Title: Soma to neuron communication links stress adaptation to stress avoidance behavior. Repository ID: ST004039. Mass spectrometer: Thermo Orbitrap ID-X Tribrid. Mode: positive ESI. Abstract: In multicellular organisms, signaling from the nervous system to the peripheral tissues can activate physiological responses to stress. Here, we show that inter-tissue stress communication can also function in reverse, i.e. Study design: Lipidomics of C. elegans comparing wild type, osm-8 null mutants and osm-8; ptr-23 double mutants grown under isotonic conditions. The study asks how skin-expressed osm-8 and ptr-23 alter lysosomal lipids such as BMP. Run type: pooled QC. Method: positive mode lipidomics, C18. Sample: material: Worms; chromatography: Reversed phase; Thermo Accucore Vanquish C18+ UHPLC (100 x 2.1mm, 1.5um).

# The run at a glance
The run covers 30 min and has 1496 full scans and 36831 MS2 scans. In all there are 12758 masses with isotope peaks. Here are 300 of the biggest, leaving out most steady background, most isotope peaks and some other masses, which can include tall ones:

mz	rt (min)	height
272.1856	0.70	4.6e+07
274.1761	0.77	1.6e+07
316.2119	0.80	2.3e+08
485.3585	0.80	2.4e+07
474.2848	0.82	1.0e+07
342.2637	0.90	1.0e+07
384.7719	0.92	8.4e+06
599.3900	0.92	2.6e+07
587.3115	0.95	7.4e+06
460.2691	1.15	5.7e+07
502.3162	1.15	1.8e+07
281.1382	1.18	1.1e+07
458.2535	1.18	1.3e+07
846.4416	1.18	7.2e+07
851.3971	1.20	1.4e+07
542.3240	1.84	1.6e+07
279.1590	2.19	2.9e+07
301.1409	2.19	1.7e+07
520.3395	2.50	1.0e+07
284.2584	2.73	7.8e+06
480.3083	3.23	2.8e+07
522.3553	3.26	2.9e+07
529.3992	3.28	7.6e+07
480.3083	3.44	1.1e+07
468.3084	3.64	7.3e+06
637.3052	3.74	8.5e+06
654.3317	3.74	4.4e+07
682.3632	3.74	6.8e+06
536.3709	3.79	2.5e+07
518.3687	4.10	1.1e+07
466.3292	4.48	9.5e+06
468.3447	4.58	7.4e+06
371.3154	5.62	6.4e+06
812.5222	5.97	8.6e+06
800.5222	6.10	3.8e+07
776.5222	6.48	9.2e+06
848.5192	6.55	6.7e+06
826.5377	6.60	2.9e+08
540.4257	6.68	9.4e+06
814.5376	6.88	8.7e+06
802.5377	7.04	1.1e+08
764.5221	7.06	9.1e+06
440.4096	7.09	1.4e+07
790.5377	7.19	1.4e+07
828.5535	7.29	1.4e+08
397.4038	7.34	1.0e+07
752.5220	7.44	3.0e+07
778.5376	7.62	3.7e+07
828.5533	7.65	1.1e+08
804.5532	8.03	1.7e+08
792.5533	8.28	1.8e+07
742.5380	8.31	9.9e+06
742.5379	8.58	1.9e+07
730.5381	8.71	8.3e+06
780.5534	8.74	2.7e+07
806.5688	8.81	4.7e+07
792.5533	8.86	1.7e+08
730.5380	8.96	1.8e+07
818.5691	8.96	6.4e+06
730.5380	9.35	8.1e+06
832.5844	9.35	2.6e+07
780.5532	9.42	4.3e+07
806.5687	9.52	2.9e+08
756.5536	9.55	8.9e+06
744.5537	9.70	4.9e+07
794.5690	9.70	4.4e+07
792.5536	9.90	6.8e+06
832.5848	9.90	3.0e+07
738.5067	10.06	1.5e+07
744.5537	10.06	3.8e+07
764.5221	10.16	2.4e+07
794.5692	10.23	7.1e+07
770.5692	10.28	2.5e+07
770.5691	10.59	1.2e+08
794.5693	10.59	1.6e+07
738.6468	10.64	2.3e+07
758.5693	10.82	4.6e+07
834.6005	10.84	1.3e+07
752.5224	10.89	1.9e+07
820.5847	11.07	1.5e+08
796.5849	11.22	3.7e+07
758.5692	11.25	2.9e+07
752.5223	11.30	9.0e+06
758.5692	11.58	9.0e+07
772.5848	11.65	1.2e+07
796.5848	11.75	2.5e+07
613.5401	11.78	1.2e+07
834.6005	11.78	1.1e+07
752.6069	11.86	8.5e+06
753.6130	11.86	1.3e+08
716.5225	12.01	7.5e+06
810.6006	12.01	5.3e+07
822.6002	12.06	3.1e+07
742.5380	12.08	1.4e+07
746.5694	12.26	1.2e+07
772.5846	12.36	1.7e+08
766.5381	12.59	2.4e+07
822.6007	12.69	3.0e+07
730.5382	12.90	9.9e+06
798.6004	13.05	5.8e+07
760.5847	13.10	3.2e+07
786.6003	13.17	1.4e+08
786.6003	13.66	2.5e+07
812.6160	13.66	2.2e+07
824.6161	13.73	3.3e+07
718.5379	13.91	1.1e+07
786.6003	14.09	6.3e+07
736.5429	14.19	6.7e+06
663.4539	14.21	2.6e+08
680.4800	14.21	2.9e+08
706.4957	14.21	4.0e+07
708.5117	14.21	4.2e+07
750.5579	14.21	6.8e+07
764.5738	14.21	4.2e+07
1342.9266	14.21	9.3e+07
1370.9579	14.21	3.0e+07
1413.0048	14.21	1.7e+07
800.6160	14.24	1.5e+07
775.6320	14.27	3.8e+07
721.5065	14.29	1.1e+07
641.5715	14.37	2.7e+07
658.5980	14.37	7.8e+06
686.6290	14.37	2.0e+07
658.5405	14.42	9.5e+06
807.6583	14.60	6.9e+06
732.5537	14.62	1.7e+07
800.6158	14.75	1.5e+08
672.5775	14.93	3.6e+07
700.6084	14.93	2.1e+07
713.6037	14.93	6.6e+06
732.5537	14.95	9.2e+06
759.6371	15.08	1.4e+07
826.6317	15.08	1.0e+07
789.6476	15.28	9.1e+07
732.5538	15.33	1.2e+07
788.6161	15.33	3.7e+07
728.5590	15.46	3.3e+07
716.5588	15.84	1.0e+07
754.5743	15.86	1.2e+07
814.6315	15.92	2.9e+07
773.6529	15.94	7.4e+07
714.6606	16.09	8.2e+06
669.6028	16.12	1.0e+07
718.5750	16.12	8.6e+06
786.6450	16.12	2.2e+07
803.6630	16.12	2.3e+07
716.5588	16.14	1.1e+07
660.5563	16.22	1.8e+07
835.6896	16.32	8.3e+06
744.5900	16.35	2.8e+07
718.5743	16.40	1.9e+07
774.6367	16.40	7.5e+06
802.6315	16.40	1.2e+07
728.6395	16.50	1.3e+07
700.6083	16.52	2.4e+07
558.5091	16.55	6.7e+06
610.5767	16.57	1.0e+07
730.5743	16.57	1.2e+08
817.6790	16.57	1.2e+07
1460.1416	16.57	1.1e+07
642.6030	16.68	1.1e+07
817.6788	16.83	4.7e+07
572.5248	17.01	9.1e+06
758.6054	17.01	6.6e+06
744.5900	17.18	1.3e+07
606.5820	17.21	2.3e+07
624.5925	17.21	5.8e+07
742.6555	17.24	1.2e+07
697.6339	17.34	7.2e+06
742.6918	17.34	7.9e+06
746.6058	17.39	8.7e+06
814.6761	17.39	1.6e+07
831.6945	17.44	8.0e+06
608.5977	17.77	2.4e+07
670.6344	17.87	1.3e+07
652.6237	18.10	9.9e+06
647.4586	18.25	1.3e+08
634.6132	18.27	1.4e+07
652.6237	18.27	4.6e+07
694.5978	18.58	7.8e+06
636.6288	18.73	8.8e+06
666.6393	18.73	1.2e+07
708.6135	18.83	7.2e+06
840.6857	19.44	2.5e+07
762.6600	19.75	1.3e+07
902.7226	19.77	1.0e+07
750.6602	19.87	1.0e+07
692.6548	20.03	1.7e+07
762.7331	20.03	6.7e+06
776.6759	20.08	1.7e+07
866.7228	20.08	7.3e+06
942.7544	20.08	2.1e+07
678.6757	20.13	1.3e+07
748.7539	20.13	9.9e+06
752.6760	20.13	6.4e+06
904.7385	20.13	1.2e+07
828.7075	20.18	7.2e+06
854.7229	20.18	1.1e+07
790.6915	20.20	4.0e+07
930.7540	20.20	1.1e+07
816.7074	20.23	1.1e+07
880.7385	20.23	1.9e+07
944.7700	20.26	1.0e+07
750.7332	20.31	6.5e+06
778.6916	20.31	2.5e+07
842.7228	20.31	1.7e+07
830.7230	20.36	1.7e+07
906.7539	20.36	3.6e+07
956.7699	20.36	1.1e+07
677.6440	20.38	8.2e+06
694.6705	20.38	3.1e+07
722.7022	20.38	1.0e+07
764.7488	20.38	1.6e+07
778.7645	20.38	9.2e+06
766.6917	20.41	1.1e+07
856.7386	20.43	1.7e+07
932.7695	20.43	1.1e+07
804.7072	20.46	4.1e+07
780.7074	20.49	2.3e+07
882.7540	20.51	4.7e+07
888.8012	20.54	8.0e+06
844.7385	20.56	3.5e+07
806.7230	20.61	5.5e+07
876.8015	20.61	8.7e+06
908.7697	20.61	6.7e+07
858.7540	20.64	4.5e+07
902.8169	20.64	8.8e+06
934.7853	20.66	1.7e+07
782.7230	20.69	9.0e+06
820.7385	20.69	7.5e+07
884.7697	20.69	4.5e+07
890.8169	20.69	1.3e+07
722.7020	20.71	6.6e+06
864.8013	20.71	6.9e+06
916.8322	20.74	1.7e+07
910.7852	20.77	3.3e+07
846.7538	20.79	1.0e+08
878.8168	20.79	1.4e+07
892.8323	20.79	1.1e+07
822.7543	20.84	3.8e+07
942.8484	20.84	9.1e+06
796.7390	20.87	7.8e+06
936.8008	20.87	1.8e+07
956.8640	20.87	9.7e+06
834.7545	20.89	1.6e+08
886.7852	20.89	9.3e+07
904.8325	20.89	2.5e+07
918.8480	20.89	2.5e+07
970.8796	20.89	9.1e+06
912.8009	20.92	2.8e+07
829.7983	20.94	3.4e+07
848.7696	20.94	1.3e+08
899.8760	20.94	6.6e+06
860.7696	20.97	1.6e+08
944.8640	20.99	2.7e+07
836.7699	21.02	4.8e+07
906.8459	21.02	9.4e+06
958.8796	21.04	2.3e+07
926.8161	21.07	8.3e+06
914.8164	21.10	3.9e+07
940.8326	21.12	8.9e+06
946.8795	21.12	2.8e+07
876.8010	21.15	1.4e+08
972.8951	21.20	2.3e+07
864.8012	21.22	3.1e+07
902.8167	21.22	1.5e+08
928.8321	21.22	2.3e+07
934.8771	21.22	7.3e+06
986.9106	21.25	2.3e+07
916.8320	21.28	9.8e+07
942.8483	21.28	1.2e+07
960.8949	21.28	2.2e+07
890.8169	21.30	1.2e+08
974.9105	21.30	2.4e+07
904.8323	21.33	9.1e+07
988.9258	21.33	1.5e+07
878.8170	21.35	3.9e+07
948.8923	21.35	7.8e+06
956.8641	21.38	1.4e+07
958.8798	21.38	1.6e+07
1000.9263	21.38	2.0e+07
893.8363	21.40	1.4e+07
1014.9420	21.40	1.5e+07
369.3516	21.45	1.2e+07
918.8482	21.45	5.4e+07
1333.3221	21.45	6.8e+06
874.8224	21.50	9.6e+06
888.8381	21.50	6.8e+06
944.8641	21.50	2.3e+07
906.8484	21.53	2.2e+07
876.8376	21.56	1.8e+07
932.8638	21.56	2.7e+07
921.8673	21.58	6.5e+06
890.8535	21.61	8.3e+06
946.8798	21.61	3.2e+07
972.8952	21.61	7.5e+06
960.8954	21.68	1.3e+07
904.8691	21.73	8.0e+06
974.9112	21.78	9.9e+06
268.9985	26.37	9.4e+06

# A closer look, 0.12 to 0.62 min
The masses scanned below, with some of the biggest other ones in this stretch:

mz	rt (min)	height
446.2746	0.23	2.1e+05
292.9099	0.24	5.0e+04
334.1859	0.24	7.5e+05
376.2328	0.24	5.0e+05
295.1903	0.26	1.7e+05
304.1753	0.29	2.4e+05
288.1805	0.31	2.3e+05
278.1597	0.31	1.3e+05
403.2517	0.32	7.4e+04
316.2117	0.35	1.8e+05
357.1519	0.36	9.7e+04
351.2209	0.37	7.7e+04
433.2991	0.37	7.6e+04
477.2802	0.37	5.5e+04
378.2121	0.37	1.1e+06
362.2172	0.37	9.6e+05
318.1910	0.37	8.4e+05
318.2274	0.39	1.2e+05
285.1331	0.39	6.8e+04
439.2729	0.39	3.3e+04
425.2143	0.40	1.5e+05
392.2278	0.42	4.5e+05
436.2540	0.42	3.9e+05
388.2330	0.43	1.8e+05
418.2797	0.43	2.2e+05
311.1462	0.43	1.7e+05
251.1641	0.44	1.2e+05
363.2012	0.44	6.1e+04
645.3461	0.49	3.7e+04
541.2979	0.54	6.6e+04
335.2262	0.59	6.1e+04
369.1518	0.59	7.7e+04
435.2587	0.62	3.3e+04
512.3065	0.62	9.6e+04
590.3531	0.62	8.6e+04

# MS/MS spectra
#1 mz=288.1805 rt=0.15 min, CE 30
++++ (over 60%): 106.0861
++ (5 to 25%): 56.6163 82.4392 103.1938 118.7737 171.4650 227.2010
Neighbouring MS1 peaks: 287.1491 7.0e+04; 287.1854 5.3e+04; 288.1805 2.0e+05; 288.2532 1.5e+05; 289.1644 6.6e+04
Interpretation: The ion is C14H26NO5+. A better scan would help confirm this. Some main peaks are unassigned, so the spectrum may be mixed. The spectrum may be mixed.

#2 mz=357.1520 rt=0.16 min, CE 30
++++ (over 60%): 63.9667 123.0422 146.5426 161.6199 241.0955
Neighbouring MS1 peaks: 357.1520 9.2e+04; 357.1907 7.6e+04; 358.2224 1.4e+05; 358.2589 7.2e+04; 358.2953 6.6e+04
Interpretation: The ion is C15H26NaO8+. This ion alone may not settle the call. Some main peaks are unassigned, so the spectrum may be mixed. The spectrum may be mixed.

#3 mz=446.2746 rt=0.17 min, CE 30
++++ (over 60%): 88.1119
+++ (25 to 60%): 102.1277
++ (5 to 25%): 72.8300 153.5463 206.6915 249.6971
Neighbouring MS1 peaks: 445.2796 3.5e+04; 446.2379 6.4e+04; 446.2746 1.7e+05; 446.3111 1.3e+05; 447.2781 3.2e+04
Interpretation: Tentative composition C22H40NO8+. A better scan would help confirm this. Estimated probability 0.84. The spectrum may be mixed.

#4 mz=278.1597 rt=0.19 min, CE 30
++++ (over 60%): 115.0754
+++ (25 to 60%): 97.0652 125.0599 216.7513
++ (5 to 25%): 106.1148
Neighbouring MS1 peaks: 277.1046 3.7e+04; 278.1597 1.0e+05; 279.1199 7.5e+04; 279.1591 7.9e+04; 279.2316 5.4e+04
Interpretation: The ion is C12H24NO6+. Estimated probability 0.93.
Fragment ions: m/z 97.0652 C6H9O+; m/z 115.0754 C6H11O2+; m/z 125.0599 C7H9O2+

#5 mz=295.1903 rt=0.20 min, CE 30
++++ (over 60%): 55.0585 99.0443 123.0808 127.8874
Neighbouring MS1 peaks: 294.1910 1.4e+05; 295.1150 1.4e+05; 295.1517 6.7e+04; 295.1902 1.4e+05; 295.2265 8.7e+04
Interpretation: The ion is C17H27O4+. Estimated probability 0.90.
Fragment ions: m/z 99.0443 C5H7O2+; m/z 123.0808 C8H11O+

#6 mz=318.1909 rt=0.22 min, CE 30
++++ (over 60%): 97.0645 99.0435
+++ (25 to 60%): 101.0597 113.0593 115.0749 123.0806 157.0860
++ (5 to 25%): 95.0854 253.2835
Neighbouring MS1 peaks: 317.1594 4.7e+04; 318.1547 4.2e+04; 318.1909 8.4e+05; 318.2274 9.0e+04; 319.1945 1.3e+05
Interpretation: Tentative composition C15H28NO6+. Estimated probability 0.87.
Fragment ions: m/z 95.0854 C7H11+; m/z 97.0645 C6H9O+; m/z 99.0435 C5H7O2+; m/z 101.0597 C5H9O2+; m/z 113.0593 C6H9O2+; m/z 115.0749 C6H11O2+; m/z 123.0806 C8H11O+; m/z 157.0860 C8H13O3+

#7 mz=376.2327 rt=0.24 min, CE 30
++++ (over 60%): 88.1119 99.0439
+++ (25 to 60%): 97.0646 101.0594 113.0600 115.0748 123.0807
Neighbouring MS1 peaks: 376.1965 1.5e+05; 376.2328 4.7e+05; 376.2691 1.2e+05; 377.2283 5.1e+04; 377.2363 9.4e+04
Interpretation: Tentative composition C18H34NO7+. Estimated probability 0.67.
Fragment ions: m/z 88.1119 C5H14N+; m/z 97.0646 C6H9O+; m/z 99.0439 C5H7O2+; m/z 101.0594 C5H9O2+; m/z 113.0600 C6H9O2+; m/z 115.0748 C6H11O2+; m/z 123.0807 C8H11O+

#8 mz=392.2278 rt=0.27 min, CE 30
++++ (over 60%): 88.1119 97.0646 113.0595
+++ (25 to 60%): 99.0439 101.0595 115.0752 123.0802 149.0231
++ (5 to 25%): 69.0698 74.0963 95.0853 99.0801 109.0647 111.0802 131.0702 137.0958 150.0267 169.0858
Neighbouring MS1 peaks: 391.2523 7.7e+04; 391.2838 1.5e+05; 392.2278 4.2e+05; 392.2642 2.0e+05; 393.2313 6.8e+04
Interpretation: The ion is C18H34NO8+. Estimated probability 0.99.
Fragment ions: m/z 69.0698 C5H9+; m/z 95.0853 C7H11+; m/z 97.0646 C6H9O+; m/z 99.0439 C5H7O2+; m/z 99.0801 C6H11O+; m/z 101.0595 C5H9O2+; m/z 109.0647 C7H9O+; m/z 111.0802 C7H11O+; m/z 113.0595 C6H9O2+; m/z 115.0752 C6H11O2+; m/z 123.0802 C8H11O+; m/z 131.0702 C6H11O3+; m/z 137.0958 C9H13O+; m/z 149.0231 C8H5O3+; m/z 169.0858 C9H13O3+

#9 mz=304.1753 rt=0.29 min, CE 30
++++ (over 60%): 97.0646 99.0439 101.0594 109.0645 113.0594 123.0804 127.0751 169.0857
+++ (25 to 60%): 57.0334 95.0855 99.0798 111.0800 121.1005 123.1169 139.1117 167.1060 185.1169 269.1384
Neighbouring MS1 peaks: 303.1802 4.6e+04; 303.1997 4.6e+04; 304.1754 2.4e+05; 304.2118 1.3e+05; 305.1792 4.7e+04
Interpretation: The ion is C14H26NO6+. Estimated probability 0.93.
Fragment ions: m/z 57.0334 C3H5O+; m/z 95.0855 C7H11+; m/z 97.0646 C6H9O+; m/z 99.0439 C5H7O2+; m/z 99.0798 C6H11O+; m/z 101.0594 C5H9O2+; m/z 109.0645 C7H9O+; m/z 111.0800 C7H11O+; m/z 113.0594 C6H9O2+; m/z 121.1005 C9H13+; m/z 123.0804 C8H11O+; m/z 123.1169 C9H15+; m/z 127.0751 C7H11O2+; m/z 139.1117 C9H15O+; m/z 167.1060 C10H15O2+; m/z 169.0857 C9H13O3+; m/z 185.1169 C10H17O3+; m/z 269.1384 C14H21O5+ loss of H2O + NH3

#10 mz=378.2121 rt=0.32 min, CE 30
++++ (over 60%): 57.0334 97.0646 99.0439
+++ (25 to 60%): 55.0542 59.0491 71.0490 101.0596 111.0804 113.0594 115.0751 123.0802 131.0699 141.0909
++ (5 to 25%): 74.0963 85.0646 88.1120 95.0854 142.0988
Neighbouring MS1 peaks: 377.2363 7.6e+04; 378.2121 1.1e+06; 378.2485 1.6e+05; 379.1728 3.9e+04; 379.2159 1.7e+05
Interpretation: The ion is C17H32NO8+. Estimated probability 0.91.
Fragment ions: m/z 55.0542 C4H7+; m/z 57.0334 C3H5O+; m/z 59.0491 C3H7O+; m/z 71.0490 C4H7O+; m/z 85.0646 C5H9O+; m/z 95.0854 C7H11+; m/z 97.0646 C6H9O+; m/z 99.0439 C5H7O2+; m/z 101.0596 C5H9O2+; m/z 111.0804 C7H11O+; m/z 113.0594 C6H9O2+; m/z 115.0751 C6H11O2+; m/z 123.0802 C8H11O+; m/z 131.0699 C6H11O3+; m/z 141.0909 C8H13O2+

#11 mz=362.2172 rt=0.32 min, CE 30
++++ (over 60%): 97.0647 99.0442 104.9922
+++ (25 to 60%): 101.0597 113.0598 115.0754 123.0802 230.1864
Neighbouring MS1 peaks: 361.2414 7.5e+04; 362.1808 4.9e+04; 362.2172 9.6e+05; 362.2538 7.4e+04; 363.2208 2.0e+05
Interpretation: The ion is C17H32NO7+. Estimated probability 0.97.
Fragment ions: m/z 97.0647 C6H9O+; m/z 99.0442 C5H7O2+; m/z 101.0597 C5H9O2+; m/z 113.0598 C6H9O2+; m/z 115.0754 C6H11O2+; m/z 123.0802 C8H11O+
Candidates for C17H28O7 [M+NH4]+, with the chance of each: [6-oxo-6-(2-prop-2-enoyloxyethoxy)hexyl] 6-hydroxyhexanoate, C=CC(=O)OCCOC(=O)CCCCCOC(=O)CCCCCO (0.11); C=CC(=O)OCCCOC(C1COC(C)(C)O1)C1COC(C)(C)O1 (0.04); something else (0.85)

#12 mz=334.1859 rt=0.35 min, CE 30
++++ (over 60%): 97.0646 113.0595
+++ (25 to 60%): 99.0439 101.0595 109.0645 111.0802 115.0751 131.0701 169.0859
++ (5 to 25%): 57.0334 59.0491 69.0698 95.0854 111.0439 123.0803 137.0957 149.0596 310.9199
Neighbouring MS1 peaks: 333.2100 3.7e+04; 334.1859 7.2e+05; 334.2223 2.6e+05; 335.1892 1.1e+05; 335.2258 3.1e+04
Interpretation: The ion is C15H28NO7+. Estimated probability 0.98.
Fragment ions: m/z 57.0334 C3H5O+; m/z 59.0491 C3H7O+; m/z 69.0698 C5H9+; m/z 95.0854 C7H11+; m/z 97.0646 C6H9O+; m/z 99.0439 C5H7O2+; m/z 101.0595 C5H9O2+; m/z 109.0645 C7H9O+; m/z 111.0439 C6H7O2+; m/z 111.0802 C7H11O+; m/z 113.0595 C6H9O2+; m/z 115.0751 C6H11O2+; m/z 123.0803 C8H11O+; m/z 131.0701 C6H11O3+; m/z 137.0957 C9H13O+; m/z 149.0596 C9H9O2+; m/z 169.0859 C9H13O3+

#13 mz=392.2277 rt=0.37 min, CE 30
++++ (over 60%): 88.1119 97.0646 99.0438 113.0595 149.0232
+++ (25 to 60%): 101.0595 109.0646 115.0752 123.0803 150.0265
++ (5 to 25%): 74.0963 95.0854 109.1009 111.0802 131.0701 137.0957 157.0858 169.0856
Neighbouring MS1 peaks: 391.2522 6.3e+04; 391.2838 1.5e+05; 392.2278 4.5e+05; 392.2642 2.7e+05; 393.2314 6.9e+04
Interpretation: Tentative composition C18H34NO8+. Estimated probability 0.54.
Fragment ions: m/z 74.0963 C4H12N+; m/z 88.1119 C5H14N+; m/z 95.0854 C7H11+; m/z 97.0646 C6H9O+; m/z 99.0438 C5H7O2+; m/z 101.0595 C5H9O2+; m/z 109.0646 C7H9O+; m/z 109.1009 C8H13+; m/z 111.0802 C7H11O+; m/z 113.0595 C6H9O2+; m/z 115.0752 C6H11O2+; m/z 123.0803 C8H11O+; m/z 131.0701 C6H11O3+; m/z 137.0957 C9H13O+; m/z 149.0232 C8H5O3+; m/z 157.0858 C8H13O3+; m/z 169.0856 C9H13O3+

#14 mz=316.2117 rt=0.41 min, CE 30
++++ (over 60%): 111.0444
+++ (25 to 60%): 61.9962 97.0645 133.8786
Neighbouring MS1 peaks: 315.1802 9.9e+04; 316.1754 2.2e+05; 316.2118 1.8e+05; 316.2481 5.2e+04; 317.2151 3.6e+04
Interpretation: The ion is C16H30NO5+. Estimated probability 0.90.
Fragment ions: m/z 97.0645 C6H9O+; m/z 111.0444 C6H7O2+

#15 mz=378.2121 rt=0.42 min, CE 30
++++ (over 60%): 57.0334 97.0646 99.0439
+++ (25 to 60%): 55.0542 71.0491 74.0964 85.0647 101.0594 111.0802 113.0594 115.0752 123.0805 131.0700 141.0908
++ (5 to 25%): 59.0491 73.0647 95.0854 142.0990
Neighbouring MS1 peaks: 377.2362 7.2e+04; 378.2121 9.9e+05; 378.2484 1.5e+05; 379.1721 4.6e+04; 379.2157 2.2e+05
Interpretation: The ion is C17H32NO8+. Estimated probability 0.91.
Fragment ions: m/z 55.0542 C4H7+; m/z 57.0334 C3H5O+; m/z 59.0491 C3H7O+; m/z 71.0491 C4H7O+; m/z 73.0647 C4H9O+; m/z 85.0647 C5H9O+; m/z 95.0854 C7H11+; m/z 97.0646 C6H9O+; m/z 99.0439 C5H7O2+; m/z 101.0594 C5H9O2+; m/z 111.0802 C7H11O+; m/z 113.0594 C6H9O2+; m/z 115.0752 C6H11O2+; m/z 123.0805 C8H11O+; m/z 131.0700 C6H11O3+; m/z 141.0908 C8H13O2+

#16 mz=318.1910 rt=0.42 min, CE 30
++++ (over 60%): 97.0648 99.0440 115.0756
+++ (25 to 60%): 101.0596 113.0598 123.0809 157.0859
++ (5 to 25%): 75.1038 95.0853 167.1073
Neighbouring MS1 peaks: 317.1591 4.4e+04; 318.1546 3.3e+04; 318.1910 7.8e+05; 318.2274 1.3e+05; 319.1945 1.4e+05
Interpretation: Tentative composition C15H28NO6+. Estimated probability 0.87.
Fragment ions: m/z 95.0853 C7H11+; m/z 97.0648 C6H9O+; m/z 99.0440 C5H7O2+; m/z 101.0596 C5H9O2+; m/z 113.0598 C6H9O2+; m/z 115.0756 C6H11O2+; m/z 123.0809 C8H11O+; m/z 157.0859 C8H13O3+; m/z 167.1073 C10H15O2+

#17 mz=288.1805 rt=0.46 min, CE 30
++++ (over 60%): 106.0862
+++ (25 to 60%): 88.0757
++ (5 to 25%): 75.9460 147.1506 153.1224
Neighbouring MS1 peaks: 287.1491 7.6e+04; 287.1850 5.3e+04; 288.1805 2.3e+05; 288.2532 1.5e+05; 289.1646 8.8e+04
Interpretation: The ion is C14H26NO5+. Estimated probability 0.97.
Fragment ions: m/z 88.0757 C4H10NO+; m/z 106.0862 C4H12NO2+

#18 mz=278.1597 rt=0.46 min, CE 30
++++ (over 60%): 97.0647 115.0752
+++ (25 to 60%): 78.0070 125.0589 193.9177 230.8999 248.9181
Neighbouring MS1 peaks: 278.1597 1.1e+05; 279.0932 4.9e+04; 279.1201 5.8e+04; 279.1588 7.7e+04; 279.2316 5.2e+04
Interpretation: The ion is C12H24NO6+. Estimated probability 0.96.
Fragment ions: m/z 97.0647 C6H9O+; m/z 115.0752 C6H11O2+; m/z 125.0589 C7H9O2+

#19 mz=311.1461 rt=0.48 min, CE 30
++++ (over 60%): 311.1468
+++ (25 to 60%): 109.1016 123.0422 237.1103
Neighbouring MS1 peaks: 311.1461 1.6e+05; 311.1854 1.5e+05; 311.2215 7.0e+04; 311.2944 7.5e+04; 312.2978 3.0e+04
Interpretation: C14H24NaO6+; most likely C14H24O6 as [M+Na]+. No structure assigned. This ion alone may not settle the call. Estimated probability 0.91.
Fragment ions: m/z 109.1016 C8H13+; m/z 123.0422 C5H8NaO2+; m/z 237.1103 C11H18NaO4+ loss of C3H6O2; m/z 311.1468 C14H24NaO6+ (precursor)

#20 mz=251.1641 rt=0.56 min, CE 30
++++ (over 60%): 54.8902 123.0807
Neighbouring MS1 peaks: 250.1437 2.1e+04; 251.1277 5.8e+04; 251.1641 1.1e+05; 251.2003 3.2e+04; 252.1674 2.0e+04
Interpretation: The ion is C15H23O3+. A better scan would help confirm this. Estimated probability 0.95. The spectrum may be mixed.
Fragment ions: m/z 123.0807 C8H11O+

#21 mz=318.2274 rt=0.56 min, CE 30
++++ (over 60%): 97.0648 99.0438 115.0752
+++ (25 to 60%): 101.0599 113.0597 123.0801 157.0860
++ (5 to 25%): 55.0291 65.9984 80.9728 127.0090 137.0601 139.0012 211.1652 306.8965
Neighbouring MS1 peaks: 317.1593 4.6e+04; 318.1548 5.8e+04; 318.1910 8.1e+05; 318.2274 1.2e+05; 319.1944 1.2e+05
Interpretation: Tentative composition C16H32NO5+. Estimated probability 0.83. The spectrum may be mixed.
Fragment ions: m/z 97.0648 C6H9O+; m/z 99.0438 C5H7O2+; m/z 101.0599 C5H9O2+; m/z 113.0597 C6H9O2+; m/z 115.0752 C6H11O2+; m/z 123.0801 C8H11O+; m/z 137.0601 C8H9O2+; m/z 157.0860 C8H13O3+

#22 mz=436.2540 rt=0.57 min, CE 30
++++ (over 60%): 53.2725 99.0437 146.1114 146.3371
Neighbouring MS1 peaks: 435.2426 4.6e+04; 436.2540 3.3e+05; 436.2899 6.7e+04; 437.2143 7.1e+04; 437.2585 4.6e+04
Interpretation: Tentative composition C20H38NO9+. This ion alone may not settle the call. Some main peaks are unassigned, so the spectrum may be mixed.

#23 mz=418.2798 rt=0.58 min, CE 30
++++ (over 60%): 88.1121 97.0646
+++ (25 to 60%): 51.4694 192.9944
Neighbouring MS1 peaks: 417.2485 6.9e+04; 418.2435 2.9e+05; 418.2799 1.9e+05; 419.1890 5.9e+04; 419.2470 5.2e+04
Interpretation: Tentative composition C21H40NO7+. A better scan would help confirm this. Estimated probability 0.88. The spectrum may be mixed.
Fragment ions: m/z 88.1121 C5H14N+; m/z 97.0646 C6H9O+

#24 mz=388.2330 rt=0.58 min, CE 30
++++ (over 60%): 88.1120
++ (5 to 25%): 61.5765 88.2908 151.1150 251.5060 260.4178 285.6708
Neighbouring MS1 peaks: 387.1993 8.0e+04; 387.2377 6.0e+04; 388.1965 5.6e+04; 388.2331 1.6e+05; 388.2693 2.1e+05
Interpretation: Tentative composition C19H34NO7+. A better scan would help confirm this. Some main peaks are unassigned, so the spectrum may be mixed. The spectrum may be mixed.

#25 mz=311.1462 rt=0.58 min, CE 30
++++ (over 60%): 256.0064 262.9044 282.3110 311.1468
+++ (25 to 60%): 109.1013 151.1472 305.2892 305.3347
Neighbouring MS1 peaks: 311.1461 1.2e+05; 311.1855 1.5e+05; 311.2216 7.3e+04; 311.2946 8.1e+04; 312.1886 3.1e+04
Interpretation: The ion is C14H24NaO6+. This ion alone may not settle the call. Some main peaks are unassigned, so the spectrum may be mixed. The spectrum may be mixed.

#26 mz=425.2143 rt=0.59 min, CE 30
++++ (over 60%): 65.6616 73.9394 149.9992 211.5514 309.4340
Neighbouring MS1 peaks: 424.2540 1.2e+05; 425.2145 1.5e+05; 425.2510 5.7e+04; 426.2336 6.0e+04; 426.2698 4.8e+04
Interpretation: Tentative composition C20H34NaO8+. This ion alone may not settle the call. Some main peaks are unassigned, so the spectrum may be mixed. The spectrum may be mixed.

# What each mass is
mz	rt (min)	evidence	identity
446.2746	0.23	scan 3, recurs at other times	tentatively C22H40NO8+ (the spectrum may be mixed) (perhaps background, or a peak's tail)
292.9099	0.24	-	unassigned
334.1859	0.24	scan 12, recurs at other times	C15H28NO7+ (perhaps background, or a peak's tail)
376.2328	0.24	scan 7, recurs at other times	tentatively C18H34NO7+ (perhaps background, or a peak's tail)
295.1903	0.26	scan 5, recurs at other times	C17H27O4+ (perhaps background, or a peak's tail)
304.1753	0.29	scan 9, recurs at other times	C14H26NO6+ (perhaps background, or a peak's tail)
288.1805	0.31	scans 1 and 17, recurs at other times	probably C14H26NO5+ (the spectrum may be mixed) (perhaps background, or a peak's tail)
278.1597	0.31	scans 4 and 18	C12H24NO6+
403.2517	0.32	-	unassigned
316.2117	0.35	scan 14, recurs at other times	C16H30NO5+ (perhaps background, or a peak's tail)
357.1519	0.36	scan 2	probably C15H26NaO8+ (the spectrum may be mixed)
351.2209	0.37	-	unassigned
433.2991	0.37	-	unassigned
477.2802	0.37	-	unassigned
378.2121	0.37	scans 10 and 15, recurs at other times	C17H32NO8+ (perhaps background, or a peak's tail)
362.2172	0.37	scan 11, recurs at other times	C17H32NO7+ (perhaps background, or a peak's tail)
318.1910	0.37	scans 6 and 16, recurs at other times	tentatively C15H28NO6+ (perhaps background, or a peak's tail)
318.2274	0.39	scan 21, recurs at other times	tentatively C16H32NO5+ (the spectrum may be mixed) (perhaps background, or a peak's tail)
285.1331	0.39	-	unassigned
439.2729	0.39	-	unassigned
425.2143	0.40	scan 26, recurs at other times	tentatively C20H34NaO8+ (the spectrum may be mixed) (perhaps background, or a peak's tail)
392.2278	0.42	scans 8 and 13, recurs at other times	C18H34NO8+ (perhaps background, or a peak's tail)
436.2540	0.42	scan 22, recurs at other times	tentatively C20H38NO9+ (the spectrum may be mixed) (perhaps background, or a peak's tail)
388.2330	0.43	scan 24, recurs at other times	tentatively C19H34NO7+ (the spectrum may be mixed) (perhaps background, or a peak's tail)
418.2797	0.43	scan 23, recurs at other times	tentatively C21H40NO7+ (the spectrum may be mixed) (perhaps background, or a peak's tail)
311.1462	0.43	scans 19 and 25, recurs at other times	probably C14H24O6 [M+Na]+ (perhaps background, or a peak's tail)
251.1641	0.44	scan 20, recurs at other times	probably C15H23O3+ (the spectrum may be mixed) (perhaps background, or a peak's tail)
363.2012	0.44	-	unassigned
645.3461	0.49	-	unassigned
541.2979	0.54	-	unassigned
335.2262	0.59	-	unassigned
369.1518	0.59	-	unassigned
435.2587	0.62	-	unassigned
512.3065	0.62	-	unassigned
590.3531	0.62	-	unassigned